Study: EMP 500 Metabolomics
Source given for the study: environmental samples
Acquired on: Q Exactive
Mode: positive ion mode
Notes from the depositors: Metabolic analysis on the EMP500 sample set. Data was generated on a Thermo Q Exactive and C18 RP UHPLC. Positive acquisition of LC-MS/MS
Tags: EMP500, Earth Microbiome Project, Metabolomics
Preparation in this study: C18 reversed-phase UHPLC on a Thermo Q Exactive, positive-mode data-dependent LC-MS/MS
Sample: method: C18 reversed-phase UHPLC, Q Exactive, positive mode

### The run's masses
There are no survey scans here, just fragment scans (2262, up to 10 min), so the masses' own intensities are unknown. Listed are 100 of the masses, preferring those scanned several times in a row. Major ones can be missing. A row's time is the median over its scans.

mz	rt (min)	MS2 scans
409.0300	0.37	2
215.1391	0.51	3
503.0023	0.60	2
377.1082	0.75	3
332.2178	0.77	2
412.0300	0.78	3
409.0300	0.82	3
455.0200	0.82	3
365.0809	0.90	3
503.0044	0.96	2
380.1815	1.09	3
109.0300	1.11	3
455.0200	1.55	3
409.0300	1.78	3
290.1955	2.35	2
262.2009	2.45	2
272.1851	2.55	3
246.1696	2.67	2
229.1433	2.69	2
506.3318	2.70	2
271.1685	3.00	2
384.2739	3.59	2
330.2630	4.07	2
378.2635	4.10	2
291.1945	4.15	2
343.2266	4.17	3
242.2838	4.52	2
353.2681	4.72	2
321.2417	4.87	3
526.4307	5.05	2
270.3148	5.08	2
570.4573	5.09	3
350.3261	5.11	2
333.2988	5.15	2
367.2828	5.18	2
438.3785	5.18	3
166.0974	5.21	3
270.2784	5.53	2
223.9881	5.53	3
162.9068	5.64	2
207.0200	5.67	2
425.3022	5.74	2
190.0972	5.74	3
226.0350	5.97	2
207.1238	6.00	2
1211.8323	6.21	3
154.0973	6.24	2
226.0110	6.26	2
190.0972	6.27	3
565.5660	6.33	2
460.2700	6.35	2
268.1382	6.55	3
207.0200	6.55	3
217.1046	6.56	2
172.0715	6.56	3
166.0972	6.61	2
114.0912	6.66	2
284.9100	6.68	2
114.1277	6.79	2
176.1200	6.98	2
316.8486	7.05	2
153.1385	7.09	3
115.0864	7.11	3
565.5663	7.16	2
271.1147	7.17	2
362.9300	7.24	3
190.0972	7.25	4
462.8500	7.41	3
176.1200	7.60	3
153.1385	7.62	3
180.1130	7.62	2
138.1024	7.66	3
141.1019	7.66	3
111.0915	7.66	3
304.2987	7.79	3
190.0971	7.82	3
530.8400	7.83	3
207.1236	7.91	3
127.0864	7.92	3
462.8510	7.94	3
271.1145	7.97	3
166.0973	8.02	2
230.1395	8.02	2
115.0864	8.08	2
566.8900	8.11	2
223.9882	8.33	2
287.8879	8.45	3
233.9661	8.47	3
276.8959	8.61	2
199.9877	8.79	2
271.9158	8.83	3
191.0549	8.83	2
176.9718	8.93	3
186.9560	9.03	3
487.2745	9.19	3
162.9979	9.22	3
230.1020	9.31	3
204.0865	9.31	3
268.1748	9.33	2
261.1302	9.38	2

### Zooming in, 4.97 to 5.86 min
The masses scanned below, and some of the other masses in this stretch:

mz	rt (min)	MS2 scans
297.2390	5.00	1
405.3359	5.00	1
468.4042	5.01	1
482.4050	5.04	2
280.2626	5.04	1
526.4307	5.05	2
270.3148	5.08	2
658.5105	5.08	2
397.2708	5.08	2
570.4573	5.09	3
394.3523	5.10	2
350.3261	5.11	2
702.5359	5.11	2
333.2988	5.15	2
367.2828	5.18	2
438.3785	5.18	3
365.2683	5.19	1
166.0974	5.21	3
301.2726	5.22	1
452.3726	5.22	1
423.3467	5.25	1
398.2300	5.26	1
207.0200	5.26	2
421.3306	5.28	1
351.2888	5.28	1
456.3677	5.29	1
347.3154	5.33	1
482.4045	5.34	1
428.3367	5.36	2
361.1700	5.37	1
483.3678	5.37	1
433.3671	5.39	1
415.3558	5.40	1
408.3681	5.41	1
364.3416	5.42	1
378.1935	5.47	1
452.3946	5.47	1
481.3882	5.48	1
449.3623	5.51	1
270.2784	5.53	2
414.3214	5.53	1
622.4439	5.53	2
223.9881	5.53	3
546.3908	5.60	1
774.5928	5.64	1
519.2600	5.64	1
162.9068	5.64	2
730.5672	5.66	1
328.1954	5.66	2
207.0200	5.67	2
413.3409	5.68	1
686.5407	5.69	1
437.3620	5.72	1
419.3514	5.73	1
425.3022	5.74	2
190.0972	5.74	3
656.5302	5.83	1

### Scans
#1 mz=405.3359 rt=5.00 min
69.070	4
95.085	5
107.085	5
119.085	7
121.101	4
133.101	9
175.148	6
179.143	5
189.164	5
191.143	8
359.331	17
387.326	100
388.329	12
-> The ion is C26H45O3+.
Peak assignments:
  69.070 C5H9+
  95.085 C7H11+
  107.085 C8H11+
  119.085 C9H11+
  121.101 C9H13+
  133.101 C10H13+
  175.148 C13H19+
  179.143 C12H19O+
  189.164 C14H21+
  191.143 C13H19O+
  359.331 C25H43O+
  387.326 C26H43O2+

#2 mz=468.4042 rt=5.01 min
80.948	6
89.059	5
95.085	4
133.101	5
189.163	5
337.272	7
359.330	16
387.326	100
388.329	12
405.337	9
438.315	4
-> C28H54NO4+; most likely C28H50O4 as [M+NH4]+. No structure assigned.
Peak assignments:
  95.085 C7H11+
  133.101 C10H13+
  189.163 C14H21+
  337.272 C21H37O3+
  359.330 C25H43O+
  387.326 C26H43O2+
  405.337 C26H45O3+

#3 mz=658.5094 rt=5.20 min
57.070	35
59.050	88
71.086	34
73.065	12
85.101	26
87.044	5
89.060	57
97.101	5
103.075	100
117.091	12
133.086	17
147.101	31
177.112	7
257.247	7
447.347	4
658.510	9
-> C33H72NO11+; most likely C33H68O11 as [M+NH4]+. No structure assigned. Class: Organooxygen compounds.
Possible structures for C33H68O11 [M+NH4]+ (probability):
  CCCCCCCCCCCCOCCOCCOCCOCCOCCOCCOCCOCCOCCOCCOC: 0.50
  CCCCCCCCCCCCOCCOCCCOCCOCCOCCOCCOCCOCCOCCOCCO: 0.07
  CCCCCCCCCCCCOCCOCCOCCOCCOCCOCCOCCOCCOCCOCCCO: 0.03
  none of these: 0.40
Peak assignments:
  57.070 C4H9+
  59.050 C3H7O+
  71.086 C5H11+
  73.065 C4H9O+
  85.101 C6H13+
  87.044 C4H7O2+
  89.060 C4H9O2+
  97.101 C7H13+
  103.075 C5H11O2+
  117.091 C6H13O2+
  133.086 C6H13O3+
  147.101 C7H15O3+
  177.112 C8H17O4+
  257.247 C16H33O2+
  658.510 precursor

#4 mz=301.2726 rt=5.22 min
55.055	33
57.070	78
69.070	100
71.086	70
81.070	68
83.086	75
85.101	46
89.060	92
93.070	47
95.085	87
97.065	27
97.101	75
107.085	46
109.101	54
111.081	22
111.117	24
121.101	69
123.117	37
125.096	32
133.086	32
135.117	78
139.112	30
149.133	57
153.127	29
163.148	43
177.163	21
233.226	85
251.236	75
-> Level 3: related to the [M+H]+ ion of Methyl 12-hydroxyoctadecanoate, CCCCCCC(O)CCCCCCCCCCC(=O)OC, with -CH2 (-14.0157 Da). Formula C18H36O3, [M+H]+. Likely change: one CH2 fewer (demethylated form or lower homolog). Treat the relationship as a lead only.
Peak assignments:
  55.055 C4H7+
  57.070 C4H9+
  69.070 C5H9+
  71.086 C5H11+
  81.070 C6H9+
  83.086 C6H11+
  85.101 C6H13+
  93.070 C7H9+
  95.085 C7H11+
  97.065 C6H9O+
  97.101 C7H13+
  107.085 C8H11+
  109.101 C8H13+
  111.081 C7H11O+
  111.117 C8H15+
  121.101 C9H13+
  123.117 C9H15+
  125.096 C8H13O+
  135.117 C10H15+
  139.112 C9H15O+
  149.133 C11H17+
  153.127 C10H17O+
  163.148 C12H19+
  233.226 C17H29+
  251.236 C17H31O+

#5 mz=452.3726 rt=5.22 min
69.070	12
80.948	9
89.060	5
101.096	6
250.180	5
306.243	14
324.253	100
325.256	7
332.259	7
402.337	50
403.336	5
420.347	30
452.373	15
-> The ion is C27H50NO4+.
Peak assignments:
  69.070 C5H9+
  101.096 C6H13O+
  250.180 C15H24NO2+
  306.243 C19H32NO2+
  324.253 C19H34NO3+
  402.337 C26H44NO2+
  420.347 C26H46NO3+
  452.373 precursor

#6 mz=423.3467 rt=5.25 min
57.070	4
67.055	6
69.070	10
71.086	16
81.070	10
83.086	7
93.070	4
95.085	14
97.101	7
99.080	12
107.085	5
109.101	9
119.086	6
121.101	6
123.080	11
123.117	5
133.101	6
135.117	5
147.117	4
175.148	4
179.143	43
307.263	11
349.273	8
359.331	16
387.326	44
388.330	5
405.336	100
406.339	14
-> The ion is C26H47O4+.
Peak assignments:
  57.070 C4H9+
  67.055 C5H7+
  69.070 C5H9+
  71.086 C5H11+
  81.070 C6H9+
  83.086 C6H11+
  93.070 C7H9+
  95.085 C7H11+
  97.101 C7H13+
  99.080 C6H11O+
  107.085 C8H11+
  109.101 C8H13+
  119.086 C9H11+
  121.101 C9H13+
  123.080 C8H11O+
  123.117 C9H15+
  133.101 C10H13+
  135.117 C10H15+
  147.117 C11H15+
  175.148 C13H19+
  179.143 C12H19O+
  307.263 C20H35O2+
  349.273 C22H37O3+
  359.331 C25H43O+
  387.326 C26H43O2+
  405.336 C26H45O3+

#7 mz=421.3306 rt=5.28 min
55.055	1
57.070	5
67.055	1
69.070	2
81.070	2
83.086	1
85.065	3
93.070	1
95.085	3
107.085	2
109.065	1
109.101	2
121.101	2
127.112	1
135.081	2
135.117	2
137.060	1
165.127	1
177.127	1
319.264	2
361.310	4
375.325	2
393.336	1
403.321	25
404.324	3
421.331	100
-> The ion is C26H45O4+.
Peak assignments:
  55.055 C4H7+
  57.070 C4H9+
  67.055 C5H7+
  69.070 C5H9+
  81.070 C6H9+
  83.086 C6H11+
  85.065 C5H9O+
  93.070 C7H9+
  95.085 C7H11+
  107.085 C8H11+
  109.065 C7H9O+
  109.101 C8H13+
  121.101 C9H13+
  127.112 C8H15O+
  135.081 C9H11O+
  135.117 C10H15+
  137.060 C8H9O2+
  165.127 C11H17O+
  177.127 C12H17O+
  319.264 C21H35O2+
  361.310 C24H41O2+
  375.325 C25H43O2+
  393.336 C25H45O3+
  403.321 C26H43O3+
  421.331 precursor

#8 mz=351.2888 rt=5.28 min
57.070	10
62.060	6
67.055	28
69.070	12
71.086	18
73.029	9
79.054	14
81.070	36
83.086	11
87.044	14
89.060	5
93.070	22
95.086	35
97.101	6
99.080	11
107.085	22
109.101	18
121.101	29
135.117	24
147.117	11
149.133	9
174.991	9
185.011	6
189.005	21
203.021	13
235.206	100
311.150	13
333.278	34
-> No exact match. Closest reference: FA 18:3;O ([M+H]+ 295.2268), shifted by +56.0626 (+C4H8). Formula C22H38O3, [M+H]+. The scaffold is a hypothesis.
Peak assignments:
  67.055 C5H7+
  69.070 C5H9+
  71.086 C5H11+
  79.054 C6H7+
  81.070 C6H9+
  83.086 C6H11+
  93.070 C7H9+
  95.086 C7H11+
  97.101 C7H13+
  99.080 C6H11O+
  107.085 C8H11+
  109.101 C8H13+
  121.101 C9H13+
  135.117 C10H15+
  147.117 C11H15+
  149.133 C11H17+
  235.206 C16H27O+
  333.278 C22H37O2+

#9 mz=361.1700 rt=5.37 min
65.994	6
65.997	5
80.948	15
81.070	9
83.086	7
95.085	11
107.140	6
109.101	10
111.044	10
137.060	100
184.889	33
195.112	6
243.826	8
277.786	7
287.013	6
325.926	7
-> Small ions: 111.044 C6H7O2+, 109.101 C8H13+, 95.085 C7H11+, 83.086 C6H11+, 81.070 C6H9+. No confident formula. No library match.

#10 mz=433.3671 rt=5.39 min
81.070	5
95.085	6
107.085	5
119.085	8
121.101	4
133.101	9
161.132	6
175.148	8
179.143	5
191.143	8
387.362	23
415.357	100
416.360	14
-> The ion is C28H49O3+.
Peak assignments:
  81.070 C6H9+
  95.085 C7H11+
  107.085 C8H11+
  119.085 C9H11+
  121.101 C9H13+
  133.101 C10H13+
  161.132 C12H17+
  175.148 C13H19+
  179.143 C12H19O+
  191.143 C13H19O+
  387.362 C27H47O+
  415.357 C28H47O2+

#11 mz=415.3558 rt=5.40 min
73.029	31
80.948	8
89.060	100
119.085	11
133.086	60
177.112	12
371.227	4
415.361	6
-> The ion is C28H47O2+. This ion alone may not settle the call.
Peak assignments:
  73.029 C3H5O2+
  119.085 C9H11+
  415.361 precursor

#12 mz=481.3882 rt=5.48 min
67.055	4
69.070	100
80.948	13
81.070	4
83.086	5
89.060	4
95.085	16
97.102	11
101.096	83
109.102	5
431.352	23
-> Best ion formula, uncertain: C29H53O5+.
Peak assignments:
  67.055 C5H7+
  69.070 C5H9+
  81.070 C6H9+
  83.086 C6H11+
  95.085 C7H11+
  97.102 C7H13+
  101.096 C6H13O+
  109.102 C8H13+
  431.352 C28H47O3+

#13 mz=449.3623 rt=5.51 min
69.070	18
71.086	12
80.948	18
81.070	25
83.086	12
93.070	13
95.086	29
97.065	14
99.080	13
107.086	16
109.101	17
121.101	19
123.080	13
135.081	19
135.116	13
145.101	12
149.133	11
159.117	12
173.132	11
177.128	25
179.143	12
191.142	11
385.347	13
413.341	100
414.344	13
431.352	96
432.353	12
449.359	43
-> Best ion formula, uncertain: C28H49O4+.
Peak assignments:
  69.070 C5H9+
  71.086 C5H11+
  81.070 C6H9+
  83.086 C6H11+
  93.070 C7H9+
  95.086 C7H11+
  97.065 C6H9O+
  99.080 C6H11O+
  107.086 C8H11+
  109.101 C8H13+
  121.101 C9H13+
  123.080 C8H11O+
  135.081 C9H11O+
  135.116 C10H15+
  145.101 C11H13+
  149.133 C11H17+
  159.117 C12H15+
  173.132 C13H17+
  177.128 C12H17O+
  179.143 C12H19O+
  191.142 C13H19O+
  385.347 C27H45O+
  413.341 C28H45O2+
  431.352 C28H47O3+
  449.359 precursor

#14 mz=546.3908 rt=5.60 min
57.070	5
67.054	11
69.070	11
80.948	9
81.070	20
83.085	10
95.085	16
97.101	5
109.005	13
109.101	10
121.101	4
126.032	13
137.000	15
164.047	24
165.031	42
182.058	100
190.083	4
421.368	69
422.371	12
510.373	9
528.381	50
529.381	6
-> C29H57NO6P+; most likely C29H56NO6P as [M+H]+. No structure assigned.
Peak assignments:
  57.070 C4H9+
  67.054 C5H7+
  69.070 C5H9+
  81.070 C6H9+
  83.085 C6H11+
  95.085 C7H11+
  97.101 C7H13+
  109.005 C2H6O3P+
  109.101 C8H13+
  121.101 C9H13+
  126.032 C2H9NO3P+
  137.000 C3H6O4P+
  164.047 C5H11NO3P+
  165.031 C5H10O4P+
  182.058 C5H13NO4P+
  421.368 C27H49O3+
  528.381 C29H55NO5P+

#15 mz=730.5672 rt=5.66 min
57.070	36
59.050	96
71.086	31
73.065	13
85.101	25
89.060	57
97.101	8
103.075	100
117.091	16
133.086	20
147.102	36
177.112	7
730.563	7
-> C37H80NO12+; most likely C37H76O12 as [M+NH4]+. No structure assigned. Class: Organooxygen compounds.
Possible structures for C37H76O12 [M+NH4]+ (probability):
  CCCCCCCCCCCCCCOCCOCCOCCOCCOCCOCCOCCOCCOCCOCCOCCOC (in silico): 0.19
  CCCCCCCCCCCCCCCOCCOCCOCCOCCOCCOCCOCCOCCOCCOCCOCCO: 0.05
  none of these: 0.76
Peak assignments:
  57.070 C4H9+
  59.050 C3H7O+
  71.086 C5H11+
  73.065 C4H9O+
  85.101 C6H13+
  89.060 C4H9O2+
  97.101 C7H13+
  103.075 C5H11O2+
  117.091 C6H13O2+
  133.086 C6H13O3+
  147.102 C7H15O3+
  177.112 C8H17O4+
  730.563 precursor

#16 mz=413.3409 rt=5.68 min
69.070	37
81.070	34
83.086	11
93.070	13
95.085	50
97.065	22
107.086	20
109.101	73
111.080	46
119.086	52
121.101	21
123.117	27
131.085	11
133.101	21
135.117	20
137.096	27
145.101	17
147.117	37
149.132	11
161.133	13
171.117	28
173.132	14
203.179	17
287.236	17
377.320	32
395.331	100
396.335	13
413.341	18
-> C28H45O2+; most likely C28H44O2 as [M+H]+. No structure assigned.
Peak assignments:
  69.070 C5H9+
  81.070 C6H9+
  83.086 C6H11+
  93.070 C7H9+
  95.085 C7H11+
  97.065 C6H9O+
  107.086 C8H11+
  109.101 C8H13+
  111.080 C7H11O+
  119.086 C9H11+
  121.101 C9H13+
  123.117 C9H15+
  131.085 C10H11+
  133.101 C10H13+
  135.117 C10H15+
  137.096 C9H13O+
  145.101 C11H13+
  147.117 C11H15+
  149.132 C11H17+
  161.133 C12H17+
  171.117 C13H15+
  173.132 C13H17+
  203.179 C15H23+
  287.236 C20H31O+
  377.320 C28H41+
  395.331 C28H43O+
  413.341 precursor

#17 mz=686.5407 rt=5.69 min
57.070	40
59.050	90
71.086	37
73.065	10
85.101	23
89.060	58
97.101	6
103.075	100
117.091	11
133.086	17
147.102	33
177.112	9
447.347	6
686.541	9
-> C35H76NO11+; most likely C35H72O11 as [M+NH4]+. No structure assigned.
Possible structures for C35H72O11 [M+NH4]+ (probability):
  CCCCCCCCCCCCCCOCCOCCOCCOCCOCCOCCOCCOCCOCCOCCOC (in silico): 0.19
  CCCCCCCCCCCCCCCOCCOCCOCCOCCOCCOCCOCCOCCOCCOCCO: 0.05
  none of these: 0.76
Peak assignments:
  57.070 C4H9+
  59.050 C3H7O+
  71.086 C5H11+
  73.065 C4H9O+
  85.101 C6H13+
  89.060 C4H9O2+
  97.101 C7H13+
  103.075 C5H11O2+
  117.091 C6H13O2+
  133.086 C6H13O3+
  147.102 C7H15O3+
  177.112 C8H17O4+
  686.541 precursor

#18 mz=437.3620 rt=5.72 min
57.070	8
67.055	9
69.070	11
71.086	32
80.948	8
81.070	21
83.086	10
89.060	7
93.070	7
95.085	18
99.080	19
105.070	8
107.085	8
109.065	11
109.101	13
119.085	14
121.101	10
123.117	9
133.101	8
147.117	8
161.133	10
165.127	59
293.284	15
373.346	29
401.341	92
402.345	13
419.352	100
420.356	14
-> The ion is C27H49O4+.
Peak assignments:
  57.070 C4H9+
  67.055 C5H7+
  69.070 C5H9+
  71.086 C5H11+
  81.070 C6H9+
  83.086 C6H11+
  93.070 C7H9+
  95.085 C7H11+
  99.080 C6H11O+
  105.070 C8H9+
  107.085 C8H11+
  109.065 C7H9O+
  109.101 C8H13+
  119.085 C9H11+
  121.101 C9H13+
  123.117 C9H15+
  133.101 C10H13+
  147.117 C11H15+
  161.133 C12H17+
  165.127 C11H17O+
  293.284 C20H37O+
  373.346 C26H45O+
  401.341 C27H45O2+
  419.352 C27H47O3+

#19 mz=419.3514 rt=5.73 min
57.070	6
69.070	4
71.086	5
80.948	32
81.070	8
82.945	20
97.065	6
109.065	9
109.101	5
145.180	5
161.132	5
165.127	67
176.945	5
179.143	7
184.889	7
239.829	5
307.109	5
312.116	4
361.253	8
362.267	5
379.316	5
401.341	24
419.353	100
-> The ion is C27H47O3+.
Peak assignments:
  57.070 C4H9+
  69.070 C5H9+
  71.086 C5H11+
  81.070 C6H9+
  97.065 C6H9O+
  109.065 C7H9O+
  109.101 C8H13+
  161.132 C12H17+
  165.127 C11H17O+
  179.143 C12H19O+
  401.341 C27H45O2+
  419.353 precursor

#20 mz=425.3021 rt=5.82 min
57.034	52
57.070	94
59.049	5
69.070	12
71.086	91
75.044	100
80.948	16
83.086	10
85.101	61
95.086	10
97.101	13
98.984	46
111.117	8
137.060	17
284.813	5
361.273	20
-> Tentatively the lipid LPA O-18:0 (C21H45O6P, [M+H]+).
Peak assignments:
  57.034 C3H5O+
  57.070 C4H9+
  59.049 C3H7O+
  69.070 C5H9+
  71.086 C5H11+
  75.044 C3H7O2+
  83.086 C6H11+
  85.101 C6H13+
  95.086 C7H11+
  97.101 C7H13+
  98.984 H4O4P+
  111.117 C8H15+
  137.060 C8H9O2+

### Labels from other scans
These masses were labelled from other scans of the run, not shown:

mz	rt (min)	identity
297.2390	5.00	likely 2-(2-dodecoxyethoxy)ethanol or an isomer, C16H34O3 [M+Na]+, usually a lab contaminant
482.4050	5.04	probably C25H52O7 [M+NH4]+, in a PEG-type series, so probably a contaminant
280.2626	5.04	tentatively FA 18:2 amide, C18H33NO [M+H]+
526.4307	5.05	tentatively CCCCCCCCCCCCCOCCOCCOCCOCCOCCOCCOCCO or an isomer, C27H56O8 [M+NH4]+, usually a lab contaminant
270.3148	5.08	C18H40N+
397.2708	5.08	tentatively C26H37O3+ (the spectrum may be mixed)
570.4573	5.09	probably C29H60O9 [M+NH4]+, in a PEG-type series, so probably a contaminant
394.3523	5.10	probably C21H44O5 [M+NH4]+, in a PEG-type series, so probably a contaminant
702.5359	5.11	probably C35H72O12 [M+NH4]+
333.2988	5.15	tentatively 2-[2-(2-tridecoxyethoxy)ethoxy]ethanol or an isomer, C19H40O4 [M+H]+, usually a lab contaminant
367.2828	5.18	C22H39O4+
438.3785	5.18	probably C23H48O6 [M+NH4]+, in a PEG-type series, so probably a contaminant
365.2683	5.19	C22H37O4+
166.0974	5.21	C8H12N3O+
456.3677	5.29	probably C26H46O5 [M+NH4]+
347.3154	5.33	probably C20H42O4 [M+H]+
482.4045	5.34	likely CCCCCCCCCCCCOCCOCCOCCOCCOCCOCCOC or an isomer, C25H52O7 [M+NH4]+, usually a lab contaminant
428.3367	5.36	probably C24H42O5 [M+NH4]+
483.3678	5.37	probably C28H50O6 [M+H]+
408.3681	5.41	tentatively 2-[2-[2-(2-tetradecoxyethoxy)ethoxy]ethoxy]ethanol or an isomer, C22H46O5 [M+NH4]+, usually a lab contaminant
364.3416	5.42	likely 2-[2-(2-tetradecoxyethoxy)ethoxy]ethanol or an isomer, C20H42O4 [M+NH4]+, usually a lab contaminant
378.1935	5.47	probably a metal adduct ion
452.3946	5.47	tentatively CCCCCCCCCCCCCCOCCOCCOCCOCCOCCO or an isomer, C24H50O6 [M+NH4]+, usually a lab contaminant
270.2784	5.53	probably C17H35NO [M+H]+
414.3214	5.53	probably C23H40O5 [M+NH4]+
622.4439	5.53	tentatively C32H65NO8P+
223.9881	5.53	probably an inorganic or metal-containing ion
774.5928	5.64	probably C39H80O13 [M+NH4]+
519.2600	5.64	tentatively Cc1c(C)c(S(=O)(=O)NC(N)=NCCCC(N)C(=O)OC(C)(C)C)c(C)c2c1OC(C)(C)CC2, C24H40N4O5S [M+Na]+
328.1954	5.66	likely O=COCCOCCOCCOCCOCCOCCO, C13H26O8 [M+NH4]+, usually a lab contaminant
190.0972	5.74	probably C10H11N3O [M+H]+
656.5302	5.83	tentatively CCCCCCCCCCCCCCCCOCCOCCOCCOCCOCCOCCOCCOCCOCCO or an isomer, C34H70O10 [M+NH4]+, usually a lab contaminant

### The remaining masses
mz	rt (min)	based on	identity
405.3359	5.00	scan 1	C26H45O3+
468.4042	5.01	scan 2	probably C28H50O4 [M+NH4]+
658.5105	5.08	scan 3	probably C33H68O11 [M+NH4]+
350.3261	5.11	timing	probably [M+NH4]+ of the molecule that gives 333.2988 (tentatively 2-[2-(2-tridecoxyethoxy)ethoxy]ethanol or an isomer), usually a lab contaminant
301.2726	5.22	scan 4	probably C18H36O3 [M+H]+
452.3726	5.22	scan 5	C27H50NO4+
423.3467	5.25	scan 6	C26H47O4+
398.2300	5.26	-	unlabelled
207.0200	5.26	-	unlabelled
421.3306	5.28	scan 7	C26H45O4+
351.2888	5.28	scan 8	probably C22H38O3 [M+H]+
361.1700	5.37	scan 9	unlabelled
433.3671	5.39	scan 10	C28H49O3+
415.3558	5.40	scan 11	probably C28H47O2+
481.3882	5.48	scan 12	tentatively C29H53O5+
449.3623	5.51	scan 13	tentatively C28H49O4+
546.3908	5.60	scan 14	probably C29H56NO6P [M+H]+
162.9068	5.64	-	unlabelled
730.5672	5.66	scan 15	probably C37H76O12 [M+NH4]+
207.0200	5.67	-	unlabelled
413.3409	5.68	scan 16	probably C28H44O2 [M+H]+
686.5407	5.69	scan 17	probably C35H72O11 [M+NH4]+
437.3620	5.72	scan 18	C27H49O4+
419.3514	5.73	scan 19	C27H47O3+
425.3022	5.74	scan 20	tentatively LPA O-18:0, C21H45O6P [M+H]+

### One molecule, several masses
- At 5.15 min, 2 masses probably come from one molecule, tentatively 2-[2-(2-tridecoxyethoxy)ethoxy]ethanol or an isomer (C19H40O4), usually a lab contaminant: 333.2988 [M+H]+ and 350.3261 [M+NH4]+.